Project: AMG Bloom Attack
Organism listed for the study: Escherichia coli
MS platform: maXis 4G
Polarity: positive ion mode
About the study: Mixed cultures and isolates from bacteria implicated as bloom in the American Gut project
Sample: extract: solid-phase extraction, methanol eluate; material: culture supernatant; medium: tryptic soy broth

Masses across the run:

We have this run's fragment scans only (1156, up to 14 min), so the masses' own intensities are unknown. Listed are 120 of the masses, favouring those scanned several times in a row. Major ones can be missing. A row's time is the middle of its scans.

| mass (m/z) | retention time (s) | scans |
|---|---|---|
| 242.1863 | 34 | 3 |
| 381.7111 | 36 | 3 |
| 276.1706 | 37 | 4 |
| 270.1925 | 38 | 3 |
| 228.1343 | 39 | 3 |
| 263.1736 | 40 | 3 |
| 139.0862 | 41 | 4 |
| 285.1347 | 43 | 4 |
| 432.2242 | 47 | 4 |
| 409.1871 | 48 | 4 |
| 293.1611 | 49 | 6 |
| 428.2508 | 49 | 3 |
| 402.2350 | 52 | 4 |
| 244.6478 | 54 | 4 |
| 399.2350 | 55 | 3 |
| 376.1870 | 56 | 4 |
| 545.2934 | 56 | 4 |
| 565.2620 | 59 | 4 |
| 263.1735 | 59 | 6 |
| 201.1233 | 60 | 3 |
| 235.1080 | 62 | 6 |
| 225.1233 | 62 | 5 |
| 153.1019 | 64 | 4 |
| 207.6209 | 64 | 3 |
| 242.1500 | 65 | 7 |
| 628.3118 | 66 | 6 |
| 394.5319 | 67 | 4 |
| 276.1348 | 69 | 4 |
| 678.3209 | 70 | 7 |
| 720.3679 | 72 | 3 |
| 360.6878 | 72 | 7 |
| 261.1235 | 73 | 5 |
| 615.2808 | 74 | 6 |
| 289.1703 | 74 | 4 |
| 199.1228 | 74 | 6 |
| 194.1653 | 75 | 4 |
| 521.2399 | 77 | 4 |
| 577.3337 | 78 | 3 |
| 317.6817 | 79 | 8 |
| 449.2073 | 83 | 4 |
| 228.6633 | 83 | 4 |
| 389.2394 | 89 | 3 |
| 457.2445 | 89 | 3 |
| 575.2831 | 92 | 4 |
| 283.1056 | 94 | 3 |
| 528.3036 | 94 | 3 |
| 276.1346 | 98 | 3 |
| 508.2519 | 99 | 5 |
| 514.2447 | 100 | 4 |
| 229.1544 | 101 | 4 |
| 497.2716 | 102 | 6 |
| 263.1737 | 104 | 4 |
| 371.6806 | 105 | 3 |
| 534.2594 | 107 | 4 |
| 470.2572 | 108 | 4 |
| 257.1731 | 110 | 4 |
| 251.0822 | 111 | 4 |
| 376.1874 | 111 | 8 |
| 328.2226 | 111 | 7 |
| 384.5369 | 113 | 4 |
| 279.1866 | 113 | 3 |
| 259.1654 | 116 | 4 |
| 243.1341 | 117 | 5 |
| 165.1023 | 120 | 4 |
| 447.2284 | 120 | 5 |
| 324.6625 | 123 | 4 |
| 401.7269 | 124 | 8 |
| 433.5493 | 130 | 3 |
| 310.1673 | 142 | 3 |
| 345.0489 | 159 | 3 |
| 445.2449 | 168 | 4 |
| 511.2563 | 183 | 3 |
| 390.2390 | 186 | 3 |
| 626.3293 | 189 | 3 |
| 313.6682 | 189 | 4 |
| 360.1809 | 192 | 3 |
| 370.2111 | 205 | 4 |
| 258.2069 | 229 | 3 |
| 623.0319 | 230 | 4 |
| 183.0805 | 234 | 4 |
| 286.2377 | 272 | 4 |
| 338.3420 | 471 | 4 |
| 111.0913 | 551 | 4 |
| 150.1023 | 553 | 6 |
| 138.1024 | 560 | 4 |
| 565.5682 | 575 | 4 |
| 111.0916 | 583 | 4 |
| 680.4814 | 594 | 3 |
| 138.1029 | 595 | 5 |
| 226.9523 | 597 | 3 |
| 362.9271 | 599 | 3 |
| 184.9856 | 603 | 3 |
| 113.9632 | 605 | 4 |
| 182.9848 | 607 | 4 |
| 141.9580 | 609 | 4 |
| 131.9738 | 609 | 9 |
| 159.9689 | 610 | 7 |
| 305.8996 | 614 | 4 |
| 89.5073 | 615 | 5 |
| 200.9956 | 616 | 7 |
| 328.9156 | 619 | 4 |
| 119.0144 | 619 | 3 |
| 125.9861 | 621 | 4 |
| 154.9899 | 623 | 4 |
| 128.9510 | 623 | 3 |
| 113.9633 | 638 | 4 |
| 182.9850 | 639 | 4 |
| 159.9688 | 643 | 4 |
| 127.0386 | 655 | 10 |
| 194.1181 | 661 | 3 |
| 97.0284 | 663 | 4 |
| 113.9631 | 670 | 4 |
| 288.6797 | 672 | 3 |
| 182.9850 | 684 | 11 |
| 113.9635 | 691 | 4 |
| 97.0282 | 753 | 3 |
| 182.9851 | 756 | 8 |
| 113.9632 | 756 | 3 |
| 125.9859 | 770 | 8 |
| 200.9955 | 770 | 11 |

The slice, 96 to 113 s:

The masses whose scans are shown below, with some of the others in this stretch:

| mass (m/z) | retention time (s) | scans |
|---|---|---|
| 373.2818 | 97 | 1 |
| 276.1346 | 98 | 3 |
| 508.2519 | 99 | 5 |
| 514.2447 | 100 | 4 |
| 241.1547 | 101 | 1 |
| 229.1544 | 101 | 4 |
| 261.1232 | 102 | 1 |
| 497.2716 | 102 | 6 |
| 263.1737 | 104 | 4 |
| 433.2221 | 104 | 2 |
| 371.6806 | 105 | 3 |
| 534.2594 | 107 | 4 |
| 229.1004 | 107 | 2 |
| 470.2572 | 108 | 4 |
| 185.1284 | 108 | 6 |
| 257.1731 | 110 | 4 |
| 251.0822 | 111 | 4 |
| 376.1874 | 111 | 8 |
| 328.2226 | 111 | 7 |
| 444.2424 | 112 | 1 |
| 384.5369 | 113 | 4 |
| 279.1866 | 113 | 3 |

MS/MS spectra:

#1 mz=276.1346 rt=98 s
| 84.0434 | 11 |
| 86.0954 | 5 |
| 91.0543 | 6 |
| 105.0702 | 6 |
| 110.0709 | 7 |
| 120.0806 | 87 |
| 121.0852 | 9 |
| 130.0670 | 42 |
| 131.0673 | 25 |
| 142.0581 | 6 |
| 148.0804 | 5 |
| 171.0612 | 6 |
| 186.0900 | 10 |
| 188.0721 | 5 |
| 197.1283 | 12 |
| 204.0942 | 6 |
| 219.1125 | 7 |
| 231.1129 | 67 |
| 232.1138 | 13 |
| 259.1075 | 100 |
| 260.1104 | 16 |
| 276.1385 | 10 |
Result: [M+H]+ of C14H17N3O3; probably Cyclo(S-Phe-S-Gln), NC(=O)CCC1NC(=O)C(Cc2ccccc2)NC1=O or a near isomer.
Peaks:
- 84.0434 = C4H6NO+
- 86.0954 = C5H12N+
- 91.0543 = C7H7+
- 105.0702 = C8H9+
- 110.0709 = C5H8N3+
- 120.0806 = C8H10N+
- 186.0900 = C12H12NO+
- 188.0721 = C11H10NO2+
- 219.1125 = C12H15N2O2+
- 231.1129 = C13H15N2O2+
- 259.1075 = C14H15N2O3+

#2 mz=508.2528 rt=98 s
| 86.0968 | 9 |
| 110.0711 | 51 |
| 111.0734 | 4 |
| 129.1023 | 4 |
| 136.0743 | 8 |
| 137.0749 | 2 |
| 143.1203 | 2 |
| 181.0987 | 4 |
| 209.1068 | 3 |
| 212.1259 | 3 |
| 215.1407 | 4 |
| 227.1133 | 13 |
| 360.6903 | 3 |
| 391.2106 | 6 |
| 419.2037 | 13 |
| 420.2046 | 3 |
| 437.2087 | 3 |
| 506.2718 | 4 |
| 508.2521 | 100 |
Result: C22H34N7O7+; most likely C22H33N7O7 as [M+H]+. No structure assigned.
Candidates for C22H33N7O7 [M+H]+, with the chance of each:
- CC(C)CC(NC(=O)CNC(=O)C1CCC(=O)N1)C(=O)NC(Cc1cnc[nH]1)C(=O)NC(C)C(=O)O (in silico): 0.12
- CCC(C)C(NC(=O)CNC(=O)C1CCC(=O)N1)C(=O)NC(Cc1cnc[nH]1)C(=O)NC(C)C(=O)O (in silico): 0.07
- something else: 0.81
Peaks:
- 86.0968 = C5H12N+
- 110.0711 = C5H8N3+
- 129.1023 = C6H13N2O+
- 136.0743 = C8H10NO+
- 209.1068 = C14H13N2+
- 419.2037 = C19H27N6O5+
- 437.2087 = C19H29N6O6+
- 508.2521 = C22H34N7O7+ precursor

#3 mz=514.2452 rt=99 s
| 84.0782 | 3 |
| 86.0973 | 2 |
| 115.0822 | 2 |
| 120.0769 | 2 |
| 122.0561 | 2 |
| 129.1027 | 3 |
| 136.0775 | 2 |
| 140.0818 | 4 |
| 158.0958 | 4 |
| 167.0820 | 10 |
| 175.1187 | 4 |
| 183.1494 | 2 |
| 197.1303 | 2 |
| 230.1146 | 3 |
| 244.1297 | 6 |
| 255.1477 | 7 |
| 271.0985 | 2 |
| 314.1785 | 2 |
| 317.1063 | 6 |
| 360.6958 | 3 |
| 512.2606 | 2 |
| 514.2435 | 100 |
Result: C21H36N7O6S+; most likely C21H35N7O6S as [M+H]+. No structure assigned. This scan alone may not settle the call.
Peaks:
- 86.0973 = C5H12N+
- 120.0769 = C3H10N3O2+
- 129.1027 = C6H13N2O+
- 140.0818 = C6H10N3O+
- 158.0958 = C11H12N+
- 167.0820 = C8H11N2O2+
- 175.1187 = C6H15N4O2+
- 183.1494 = C10H19N2O+
- 197.1303 = C15H17+
- 317.1063 = C14H21O6S+
- 514.2435 = C21H36N7O6S+ precursor

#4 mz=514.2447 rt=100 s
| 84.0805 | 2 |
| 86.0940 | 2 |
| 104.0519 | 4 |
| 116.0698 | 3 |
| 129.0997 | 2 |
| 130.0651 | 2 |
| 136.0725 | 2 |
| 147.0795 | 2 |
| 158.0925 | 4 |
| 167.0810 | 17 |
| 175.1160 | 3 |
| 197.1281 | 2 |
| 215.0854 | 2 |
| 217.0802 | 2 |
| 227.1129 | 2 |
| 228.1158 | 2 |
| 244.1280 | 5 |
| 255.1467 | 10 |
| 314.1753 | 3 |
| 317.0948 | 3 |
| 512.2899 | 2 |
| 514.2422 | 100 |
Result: C21H36N7O6S+; most likely C21H35N7O6S as [M+H]+. No structure assigned. This scan alone may not settle the call.
Peaks:
- 84.0805 = C5H10N+
- 104.0519 = C4H10NS+
- 116.0698 = C5H10NO2+
- 130.0651 = C9H8N+
- 147.0795 = C10H11O+
- 158.0925 = C6H12N3O2+
- 167.0810 = C8H11N2O2+
- 175.1160 = C9H19OS+
- 197.1281 = C10H17N2O2+
- 227.1129 = C9H15N4O3+
- 228.1158 = C10H18N3OS+
- 514.2422 = C21H36N7O6S+ precursor

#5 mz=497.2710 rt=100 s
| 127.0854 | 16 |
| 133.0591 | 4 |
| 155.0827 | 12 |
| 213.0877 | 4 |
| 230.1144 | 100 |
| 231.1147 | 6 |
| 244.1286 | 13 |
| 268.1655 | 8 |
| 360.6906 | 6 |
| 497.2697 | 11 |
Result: [M+H]+ of C22H36N6O7; a weak lead is CCC(C)C(NC(=O)C1CCCN1C(=O)CN)C(=O)N1CCCC1C(=O)NC(CC(N)=O)C(=O)O or something close to it.
Peaks:
- 127.0854 = C6H11N2O+
- 155.0827 = C7H11N2O2+
- 244.1286 = C10H18N3O4+
- 268.1655 = C13H22N3O3+
- 497.2697 = C22H37N6O7+ precursor

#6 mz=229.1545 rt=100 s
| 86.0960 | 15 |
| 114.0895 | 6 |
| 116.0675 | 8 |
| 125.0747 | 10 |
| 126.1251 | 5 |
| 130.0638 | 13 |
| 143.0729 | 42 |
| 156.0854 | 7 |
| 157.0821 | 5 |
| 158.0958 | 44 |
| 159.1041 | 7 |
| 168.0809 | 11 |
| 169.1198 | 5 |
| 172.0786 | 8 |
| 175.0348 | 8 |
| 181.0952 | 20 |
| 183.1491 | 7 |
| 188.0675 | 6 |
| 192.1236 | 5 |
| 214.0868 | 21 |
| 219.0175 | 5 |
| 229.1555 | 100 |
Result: Best ion formula, uncertain: C11H21N2O3+. This scan alone may not settle the call.
Peaks:
- 86.0960 = C5H12N+
- 114.0895 = C6H12NO+
- 130.0638 = C9H8N+
- 158.0958 = C11H12N+
- 181.0952 = C9H13N2O2+
- 183.1491 = C10H19N2O+
- 229.1555 = C11H21N2O3+ precursor

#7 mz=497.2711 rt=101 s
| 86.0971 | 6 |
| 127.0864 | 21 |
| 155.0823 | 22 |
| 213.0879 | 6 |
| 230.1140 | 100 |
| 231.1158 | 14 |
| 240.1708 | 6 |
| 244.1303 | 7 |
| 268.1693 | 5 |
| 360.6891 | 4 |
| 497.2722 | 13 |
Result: [M+H]+ of C22H36N6O7; a weak lead is CCC(C)C(NC(=O)C1CCCN1C(=O)CN)C(=O)N1CCCC1C(=O)NC(CC(N)=O)C(=O)O or something close to it. Class: Polypeptides.
Peaks:
- 86.0971 = C5H12N+
- 127.0864 = C6H11N2O+
- 155.0823 = C7H11N2O2+
- 230.1140 = C9H16N3O4+
- 240.1708 = C12H22N3O2+
- 268.1693 = C18H22NO+
- 497.2722 = C22H37N6O7+ precursor

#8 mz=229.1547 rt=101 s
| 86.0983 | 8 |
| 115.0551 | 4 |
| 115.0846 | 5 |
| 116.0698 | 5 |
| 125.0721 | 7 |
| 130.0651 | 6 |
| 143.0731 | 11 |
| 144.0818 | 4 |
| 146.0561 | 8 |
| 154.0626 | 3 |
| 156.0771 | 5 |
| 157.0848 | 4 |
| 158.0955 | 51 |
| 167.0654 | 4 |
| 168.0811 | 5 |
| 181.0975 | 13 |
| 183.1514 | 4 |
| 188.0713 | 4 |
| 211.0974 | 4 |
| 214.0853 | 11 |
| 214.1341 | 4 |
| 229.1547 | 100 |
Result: Best ion formula, uncertain: C11H21N2O3+. This scan alone may not settle the call.
Peaks:
- 115.0551 = C9H7+
- 116.0698 = C5H10NO2+
- 125.0721 = C6H9N2O+
- 130.0651 = C9H8N+
- 144.0818 = C10H10N+
- 157.0848 = C8H13O3+
- 158.0955 = C11H12N+
- 181.0975 = C9H13N2O2+
- 229.1547 = C11H21N2O3+ precursor

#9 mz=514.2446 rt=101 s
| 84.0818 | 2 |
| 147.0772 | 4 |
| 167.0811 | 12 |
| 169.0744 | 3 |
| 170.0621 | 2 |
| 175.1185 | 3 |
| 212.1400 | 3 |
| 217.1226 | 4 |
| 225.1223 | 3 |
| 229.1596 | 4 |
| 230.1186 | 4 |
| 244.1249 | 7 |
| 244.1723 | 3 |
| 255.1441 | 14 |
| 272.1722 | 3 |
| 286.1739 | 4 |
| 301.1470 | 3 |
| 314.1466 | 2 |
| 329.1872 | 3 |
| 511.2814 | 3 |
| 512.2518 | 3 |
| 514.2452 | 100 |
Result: C21H36N7O6S+; most likely C21H35N7O6S as [M+H]+. No structure assigned. This scan alone may not settle the call.
Peaks:
- 84.0818 = C5H10N+
- 147.0772 = C5H11N2O3+
- 167.0811 = C8H11N2O2+
- 170.0621 = C8H12NOS+
- 175.1185 = C6H15N4O2+
- 212.1400 = C10H18N3O2+
- 225.1223 = C11H17N2O3+
- 244.1249 = C5H18N5O6+
- 244.1723 = C13H26NOS+
- 255.1441 = C11H19N4O3+
- 272.1722 = C11H22N5O3+
- 514.2452 = C21H36N7O6S+ precursor

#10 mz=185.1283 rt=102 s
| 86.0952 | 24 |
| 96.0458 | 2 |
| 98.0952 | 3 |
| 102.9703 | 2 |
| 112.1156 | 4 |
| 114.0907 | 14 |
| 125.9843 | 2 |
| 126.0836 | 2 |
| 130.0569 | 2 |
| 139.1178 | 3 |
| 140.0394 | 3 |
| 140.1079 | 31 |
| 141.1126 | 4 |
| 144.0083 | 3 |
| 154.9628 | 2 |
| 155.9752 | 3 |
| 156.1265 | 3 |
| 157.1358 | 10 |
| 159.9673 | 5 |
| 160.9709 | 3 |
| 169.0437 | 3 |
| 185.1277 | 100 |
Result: C9H17N2O2+; most likely C9H16N2O2 as [M+H]+. No structure assigned.
Peaks:
- 86.0952 = C5H12N+
- 96.0458 = C5H6NO+
- 98.0952 = C6H12N+
- 114.0907 = C6H12NO+
- 140.1079 = C8H14NO+
- 185.1277 = C9H17N2O2+ precursor

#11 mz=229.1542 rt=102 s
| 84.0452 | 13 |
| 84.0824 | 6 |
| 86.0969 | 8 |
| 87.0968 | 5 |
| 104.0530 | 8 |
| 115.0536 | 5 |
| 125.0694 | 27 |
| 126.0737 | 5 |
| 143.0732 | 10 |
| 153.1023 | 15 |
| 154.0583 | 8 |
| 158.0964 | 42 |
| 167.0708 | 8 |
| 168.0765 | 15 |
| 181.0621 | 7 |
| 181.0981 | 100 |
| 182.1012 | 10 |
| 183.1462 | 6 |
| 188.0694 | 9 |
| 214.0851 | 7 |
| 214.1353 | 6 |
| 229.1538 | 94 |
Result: C11H21N2O3+; most likely C11H20N2O3 as [M+H]+. No structure assigned. Class: Carboxylic acids and derivatives. This scan alone may not settle the call.
Peaks:
- 84.0452 = C4H6NO+
- 86.0969 = C5H12N+
- 115.0536 = C9H7+
- 125.0694 = C6H9N2O+
- 153.1023 = C8H13N2O+
- 158.0964 = C11H12N+
- 181.0981 = C9H13N2O2+
- 229.1538 = C11H21N2O3+ precursor

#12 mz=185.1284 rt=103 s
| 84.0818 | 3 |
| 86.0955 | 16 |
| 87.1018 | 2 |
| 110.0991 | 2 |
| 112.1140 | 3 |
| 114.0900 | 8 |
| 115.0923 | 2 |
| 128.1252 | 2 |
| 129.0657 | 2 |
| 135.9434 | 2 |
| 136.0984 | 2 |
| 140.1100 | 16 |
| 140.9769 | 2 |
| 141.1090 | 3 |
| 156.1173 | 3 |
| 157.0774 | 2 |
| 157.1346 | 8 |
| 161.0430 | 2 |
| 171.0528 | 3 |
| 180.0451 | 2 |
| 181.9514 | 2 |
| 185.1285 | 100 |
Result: C9H17N2O2+; most likely C9H16N2O2 as [M+H]+. No structure assigned.

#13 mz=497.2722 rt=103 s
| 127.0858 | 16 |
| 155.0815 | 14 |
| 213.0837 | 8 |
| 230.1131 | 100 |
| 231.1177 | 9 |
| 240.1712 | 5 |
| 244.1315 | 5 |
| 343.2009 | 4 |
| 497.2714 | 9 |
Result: [M+H]+ of C22H36N6O7; a weak lead is CCC(C)C(NC(=O)C1CCCN1C(=O)CN)C(=O)N1CCCC1C(=O)NC(CC(N)=O)C(=O)O or something close to it.
Peaks:
- 127.0858 = C6H11N2O+
- 155.0815 = C7H11N2O2+
- 230.1131 = C9H16N3O4+
- 240.1712 = C12H22N3O2+
- 244.1315 = C15H18NO2+
- 343.2009 = C20H27N2O3+
- 497.2714 = C22H37N6O7+ precursor

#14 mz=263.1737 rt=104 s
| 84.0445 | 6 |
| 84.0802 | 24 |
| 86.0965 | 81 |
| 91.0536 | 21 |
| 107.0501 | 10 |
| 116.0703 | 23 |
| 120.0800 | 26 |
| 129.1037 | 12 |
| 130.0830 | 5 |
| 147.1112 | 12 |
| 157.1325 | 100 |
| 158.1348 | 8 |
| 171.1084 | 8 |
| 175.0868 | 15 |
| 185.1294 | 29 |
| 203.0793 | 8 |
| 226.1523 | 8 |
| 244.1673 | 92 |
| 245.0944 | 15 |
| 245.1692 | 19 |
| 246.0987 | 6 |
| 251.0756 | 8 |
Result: By mass alone: 147.1112 C6H15N2O2+, 116.0703 C5H10NO2+, 86.0965 C5H12N+, 84.0802 C5H10N+, 84.0445 C4H6NO+.

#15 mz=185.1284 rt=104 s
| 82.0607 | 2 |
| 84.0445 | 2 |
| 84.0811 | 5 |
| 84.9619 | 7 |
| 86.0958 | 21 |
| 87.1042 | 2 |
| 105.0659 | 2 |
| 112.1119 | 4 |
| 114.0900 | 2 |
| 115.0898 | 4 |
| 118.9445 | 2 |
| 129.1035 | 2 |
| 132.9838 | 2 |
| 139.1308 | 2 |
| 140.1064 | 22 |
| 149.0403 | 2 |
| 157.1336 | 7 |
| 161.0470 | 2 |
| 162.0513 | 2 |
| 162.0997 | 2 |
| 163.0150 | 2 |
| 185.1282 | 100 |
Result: C9H17N2O2+; most likely C9H16N2O2 as [M+H]+. No structure assigned.
Candidates for C9H16N2O2 [M+H]+, with the chance of each:
- 3-methyl-6-(2-methylpropyl)piperazine-2,5-dione, CC(C)CC1NC(=O)C(C)NC1=O: 0.08
- 3-[(2S)-Butan-2-yl]-6-methylpiperazine-2,5-dione, CCC(C)C1NC(=O)C(C)NC1=O: 0.04
- something else: 0.88
Peaks:
- 84.0445 = C4H6NO+
- 84.0811 = C5H10N+
- 86.0958 = C5H12N+
- 105.0659 = C3H9N2O2+
- 112.1119 = C7H14N+
- 114.0900 = C6H12NO+
- 129.1035 = C6H13N2O+
- 140.1064 = C8H14NO+
- 157.1336 = C8H17N2O+
- 185.1282 = C9H17N2O2+ precursor

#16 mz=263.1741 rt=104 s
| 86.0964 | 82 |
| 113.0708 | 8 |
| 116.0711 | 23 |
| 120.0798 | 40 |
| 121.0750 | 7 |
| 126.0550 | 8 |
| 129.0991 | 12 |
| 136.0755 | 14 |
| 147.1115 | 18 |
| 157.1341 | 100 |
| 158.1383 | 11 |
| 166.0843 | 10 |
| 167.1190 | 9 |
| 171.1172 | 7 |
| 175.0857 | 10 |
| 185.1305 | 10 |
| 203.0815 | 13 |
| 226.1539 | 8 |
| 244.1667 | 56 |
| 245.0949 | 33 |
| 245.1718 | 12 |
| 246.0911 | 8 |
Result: By mass alone: 167.1190 C9H15N2O+, 147.1115 C6H15N2O2+, 116.0711 C5H10NO2+, 86.0964 C5H12N+.

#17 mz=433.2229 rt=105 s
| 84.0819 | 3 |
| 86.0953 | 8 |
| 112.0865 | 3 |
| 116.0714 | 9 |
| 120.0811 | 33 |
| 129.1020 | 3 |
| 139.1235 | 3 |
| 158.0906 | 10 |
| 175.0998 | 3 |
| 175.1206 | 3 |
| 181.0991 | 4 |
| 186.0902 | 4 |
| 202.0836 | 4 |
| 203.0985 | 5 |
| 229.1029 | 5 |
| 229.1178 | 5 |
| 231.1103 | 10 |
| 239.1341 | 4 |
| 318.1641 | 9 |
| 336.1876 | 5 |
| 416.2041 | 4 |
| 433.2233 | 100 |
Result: By mass alone: 139.1235 C8H15N2+, 120.0811 C8H10N+, 116.0714 C5H10NO2+, 86.0953 C5H12N+, 84.0819 C5H10N+.

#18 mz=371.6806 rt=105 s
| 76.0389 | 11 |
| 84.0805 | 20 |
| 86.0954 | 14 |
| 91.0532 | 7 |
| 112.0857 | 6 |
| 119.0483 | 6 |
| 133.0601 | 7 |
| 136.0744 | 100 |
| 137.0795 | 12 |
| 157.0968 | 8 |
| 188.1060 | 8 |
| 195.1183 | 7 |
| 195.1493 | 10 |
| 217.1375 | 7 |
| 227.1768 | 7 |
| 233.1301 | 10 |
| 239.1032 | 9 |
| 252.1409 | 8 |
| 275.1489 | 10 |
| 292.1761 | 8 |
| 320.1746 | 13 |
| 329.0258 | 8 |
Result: By mass alone: 86.0954 C5H12N+, 84.0805 C5H10N+, 76.0389 C2H6NO2+.

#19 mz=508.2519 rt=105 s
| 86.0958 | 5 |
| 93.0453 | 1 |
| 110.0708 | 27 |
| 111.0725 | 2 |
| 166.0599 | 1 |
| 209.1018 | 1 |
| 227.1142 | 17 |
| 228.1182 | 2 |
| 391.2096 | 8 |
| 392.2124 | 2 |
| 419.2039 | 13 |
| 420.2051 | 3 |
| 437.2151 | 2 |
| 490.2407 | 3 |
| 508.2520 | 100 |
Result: C22H34N7O7+; most likely C22H33N7O7 as [M+H]+. No structure assigned.
Candidates for C22H33N7O7 [M+H]+, with the chance of each:
- CC(C)CC(NC(=O)CNC(=O)C1CCC(=O)N1)C(=O)NC(Cc1cnc[nH]1)C(=O)NC(C)C(=O)O (in silico): 0.12
- CCC(C)C(NC(=O)CNC(=O)C1CCC(=O)N1)C(=O)NC(Cc1cnc[nH]1)C(=O)NC(C)C(=O)O (in silico): 0.07
- something else: 0.81
Peaks:
- 86.0958 = C5H12N+
- 93.0453 = C5H5N2+
- 110.0708 = C5H8N3+
- 166.0599 = C7H8N3O2+
- 391.2096 = C18H27N6O4+
- 419.2039 = C19H27N6O5+
- 437.2151 = C19H29N6O6+
- 490.2407 = C22H32N7O6+
- 508.2520 = C22H34N7O7+ precursor

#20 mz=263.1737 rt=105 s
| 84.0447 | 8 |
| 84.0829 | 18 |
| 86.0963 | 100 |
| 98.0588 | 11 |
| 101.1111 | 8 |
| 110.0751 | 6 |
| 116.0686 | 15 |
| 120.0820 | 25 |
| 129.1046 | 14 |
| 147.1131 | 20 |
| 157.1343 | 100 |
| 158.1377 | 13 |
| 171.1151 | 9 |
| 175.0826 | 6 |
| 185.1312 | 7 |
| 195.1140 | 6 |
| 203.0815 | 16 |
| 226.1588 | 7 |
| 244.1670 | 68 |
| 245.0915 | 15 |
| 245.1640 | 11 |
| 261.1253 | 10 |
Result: Best ion formula, uncertain: C15H23N2O2+. This scan alone may not settle the call.
Peaks:
- 84.0447 = C4H6NO+
- 86.0963 = C5H12N+
- 98.0588 = C5H8NO+
- 116.0686 = C5H10NO2+
- 120.0820 = C8H10N+
- 147.1131 = C6H15N2O2+
- 157.1343 = C8H17N2O+
- 171.1151 = C13H15+
- 185.1312 = C14H17+
- 195.1140 = C10H15N2O2+
- 245.1640 = C15H21N2O+

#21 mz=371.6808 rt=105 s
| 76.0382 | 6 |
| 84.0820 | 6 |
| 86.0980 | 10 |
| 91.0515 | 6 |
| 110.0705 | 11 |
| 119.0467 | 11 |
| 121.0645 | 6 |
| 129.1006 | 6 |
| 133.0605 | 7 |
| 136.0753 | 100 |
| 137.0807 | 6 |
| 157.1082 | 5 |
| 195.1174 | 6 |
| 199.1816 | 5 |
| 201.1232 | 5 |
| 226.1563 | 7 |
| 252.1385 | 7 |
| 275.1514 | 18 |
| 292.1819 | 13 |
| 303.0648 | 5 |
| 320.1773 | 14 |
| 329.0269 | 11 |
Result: By mass alone: 84.0820 C5H10N+, 76.0382 C2H6NO2+.

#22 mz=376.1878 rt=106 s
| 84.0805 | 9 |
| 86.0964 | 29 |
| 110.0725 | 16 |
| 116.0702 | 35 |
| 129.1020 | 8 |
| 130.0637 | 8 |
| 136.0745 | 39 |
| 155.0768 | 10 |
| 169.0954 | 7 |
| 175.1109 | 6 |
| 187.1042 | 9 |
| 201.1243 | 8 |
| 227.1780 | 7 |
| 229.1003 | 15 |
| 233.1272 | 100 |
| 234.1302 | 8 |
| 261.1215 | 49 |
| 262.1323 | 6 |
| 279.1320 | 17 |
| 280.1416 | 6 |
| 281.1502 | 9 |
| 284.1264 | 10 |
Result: [M+H]+ of C19H25N3O5; a weak lead is Pro-Tyr-Pro, O=C(NC(Cc1ccc(O)cc1)C(=O)N1CCCC1C(=O)O)C1CCCN1 or something close to it.
Candidates for C19H25N3O5 [M+H]+, with the chance of each:
- Pro-Tyr-Pro, O=C(NC(Cc1ccc(O)cc1)C(=O)N1CCCC1C(=O)O)C1CCCN1: 0.42
- Tyr-Pro-Pro, NC(Cc1ccc(O)cc1)C(=O)N1CCCC1C(=O)N1CCCC1C(=O)O: 0.04
- something else: 0.54
Peaks:
- 84.0805 = C5H10N+
- 86.0964 = C5H12N+
- 116.0702 = C5H10NO2+
- 129.1020 = C6H13N2O+
- 130.0637 = C9H8N+
- 136.0745 = C8H10NO+
- 169.0954 = C8H13N2O2+
- 175.1109 = C12H15O+
- 201.1243 = C9H17N2O3+
- 227.1780 = C17H23+
- 229.1003 = C18H13+
- 233.1272 = C13H17N2O2+
- 261.1215 = C14H17N2O3+
- 262.1323 = C17H16N3+
- 279.1320 = C14H19N2O4+
- 281.1502 = C14H21N2O4+

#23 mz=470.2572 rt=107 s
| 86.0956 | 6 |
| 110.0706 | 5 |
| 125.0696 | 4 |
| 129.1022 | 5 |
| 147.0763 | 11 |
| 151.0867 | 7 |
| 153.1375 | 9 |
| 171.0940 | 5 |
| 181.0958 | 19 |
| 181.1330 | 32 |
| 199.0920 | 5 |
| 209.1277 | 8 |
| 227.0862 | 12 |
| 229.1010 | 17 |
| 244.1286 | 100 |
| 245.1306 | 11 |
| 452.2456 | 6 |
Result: Best ion formula, uncertain: C20H40NO11+. The call may need more than this one scan.
Peaks:
- 227.0862 = C18H11+
- 229.1010 = C18H13+
- 452.2456 = C20H38NO10+

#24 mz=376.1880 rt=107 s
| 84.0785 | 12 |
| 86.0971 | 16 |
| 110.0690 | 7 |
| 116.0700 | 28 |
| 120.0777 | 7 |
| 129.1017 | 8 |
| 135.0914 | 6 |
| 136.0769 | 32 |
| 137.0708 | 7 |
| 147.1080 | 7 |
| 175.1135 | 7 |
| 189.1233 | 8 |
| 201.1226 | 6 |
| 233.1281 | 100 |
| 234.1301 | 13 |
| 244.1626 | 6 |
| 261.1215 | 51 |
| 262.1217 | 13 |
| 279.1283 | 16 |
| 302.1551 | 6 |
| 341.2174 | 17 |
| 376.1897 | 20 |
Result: [M+H]+ of C19H25N3O5; a weak lead is Pro-Tyr-Pro, O=C(NC(Cc1ccc(O)cc1)C(=O)N1CCCC1C(=O)O)C1CCCN1 or something close to it.
Candidates for C19H25N3O5 [M+H]+, with the chance of each:
- Pro-Tyr-Pro, O=C(NC(Cc1ccc(O)cc1)C(=O)N1CCCC1C(=O)O)C1CCCN1: 0.42
- Tyr-Pro-Pro, NC(Cc1ccc(O)cc1)C(=O)N1CCCC1C(=O)N1CCCC1C(=O)O: 0.04
- something else: 0.54
Peaks:
- 86.0971 = C5H12N+
- 116.0700 = C5H10NO2+
- 129.1017 = C6H13N2O+
- 135.0914 = C8H11N2+
- 136.0769 = C8H10NO+
- 137.0708 = C7H9N2O+
- 189.1233 = C8H17N2O3+
- 201.1226 = C9H17N2O3+
- 233.1281 = C13H17N2O2+
- 244.1626 = C11H22N3O3+
- 261.1215 = C14H17N2O3+
- 262.1217 = C18H16NO+
- 376.1897 = C19H26N3O5+ precursor

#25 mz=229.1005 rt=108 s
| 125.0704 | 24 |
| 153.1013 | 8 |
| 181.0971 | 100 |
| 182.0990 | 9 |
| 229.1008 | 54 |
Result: [M+H]+ of C10H16N2O2S; a weak lead is cyclo(methionylpropyl), CSCCC1NC(=O)C2CCCN2C1=O or something close to it.
Peaks:
- 125.0704 = C6H9N2O+
- 153.1013 = C8H13N2O+
- 181.0971 = C9H13N2O2+
- 229.1008 = C10H17N2O2S+ precursor

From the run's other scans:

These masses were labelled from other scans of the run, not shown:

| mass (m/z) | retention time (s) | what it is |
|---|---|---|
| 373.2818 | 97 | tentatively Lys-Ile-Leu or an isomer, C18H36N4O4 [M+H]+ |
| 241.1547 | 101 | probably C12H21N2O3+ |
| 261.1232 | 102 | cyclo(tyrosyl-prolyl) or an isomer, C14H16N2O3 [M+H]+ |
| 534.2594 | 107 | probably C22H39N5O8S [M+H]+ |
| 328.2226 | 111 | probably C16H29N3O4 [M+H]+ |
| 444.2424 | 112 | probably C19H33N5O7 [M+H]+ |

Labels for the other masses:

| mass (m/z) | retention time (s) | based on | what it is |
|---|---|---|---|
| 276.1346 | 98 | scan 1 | likely Cyclo(S-Phe-S-Gln) or an isomer, C14H17N3O3 [M+H]+ |
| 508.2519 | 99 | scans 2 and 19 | probably C22H33N7O7 [M+H]+ |
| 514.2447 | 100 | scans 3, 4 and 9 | probably C21H35N7O6S [M+H]+ |
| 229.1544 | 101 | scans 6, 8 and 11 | probably C11H20N2O3 [M+H]+ |
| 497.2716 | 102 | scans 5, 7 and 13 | tentatively CCC(C)C(NC(=O)C1CCCN1C(=O)CN)C(=O)N1CCCC1C(=O)NC(CC(N)=O)C(=O)O or an isomer, C22H36N6O7 [M+H]+ |
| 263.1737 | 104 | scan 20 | tentatively C15H23N2O2+ |
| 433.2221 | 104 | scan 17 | unknown |
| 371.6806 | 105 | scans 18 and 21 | unknown |
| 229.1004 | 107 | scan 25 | tentatively cyclo(methionylpropyl) or an isomer, C10H16N2O2S [M+H]+ |
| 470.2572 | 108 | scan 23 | tentatively C20H40NO11+ |
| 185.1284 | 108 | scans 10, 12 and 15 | probably C9H16N2O2 [M+H]+ |
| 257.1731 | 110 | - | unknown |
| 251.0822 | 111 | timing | probably [M+Na]+ of the molecule that gives 229.1004 (tentatively cyclo(methionylpropyl) or an isomer) |
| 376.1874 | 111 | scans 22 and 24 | tentatively Pro-Tyr-Pro or an isomer, C19H25N3O5 [M+H]+ |
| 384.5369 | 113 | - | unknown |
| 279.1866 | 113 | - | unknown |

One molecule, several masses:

- At 107 s, 2 masses probably come from one molecule, tentatively cyclo(methionylpropyl) or an isomer (C10H16N2O2S): 229.1004 [M+H]+ and 251.0822 [M+Na]+.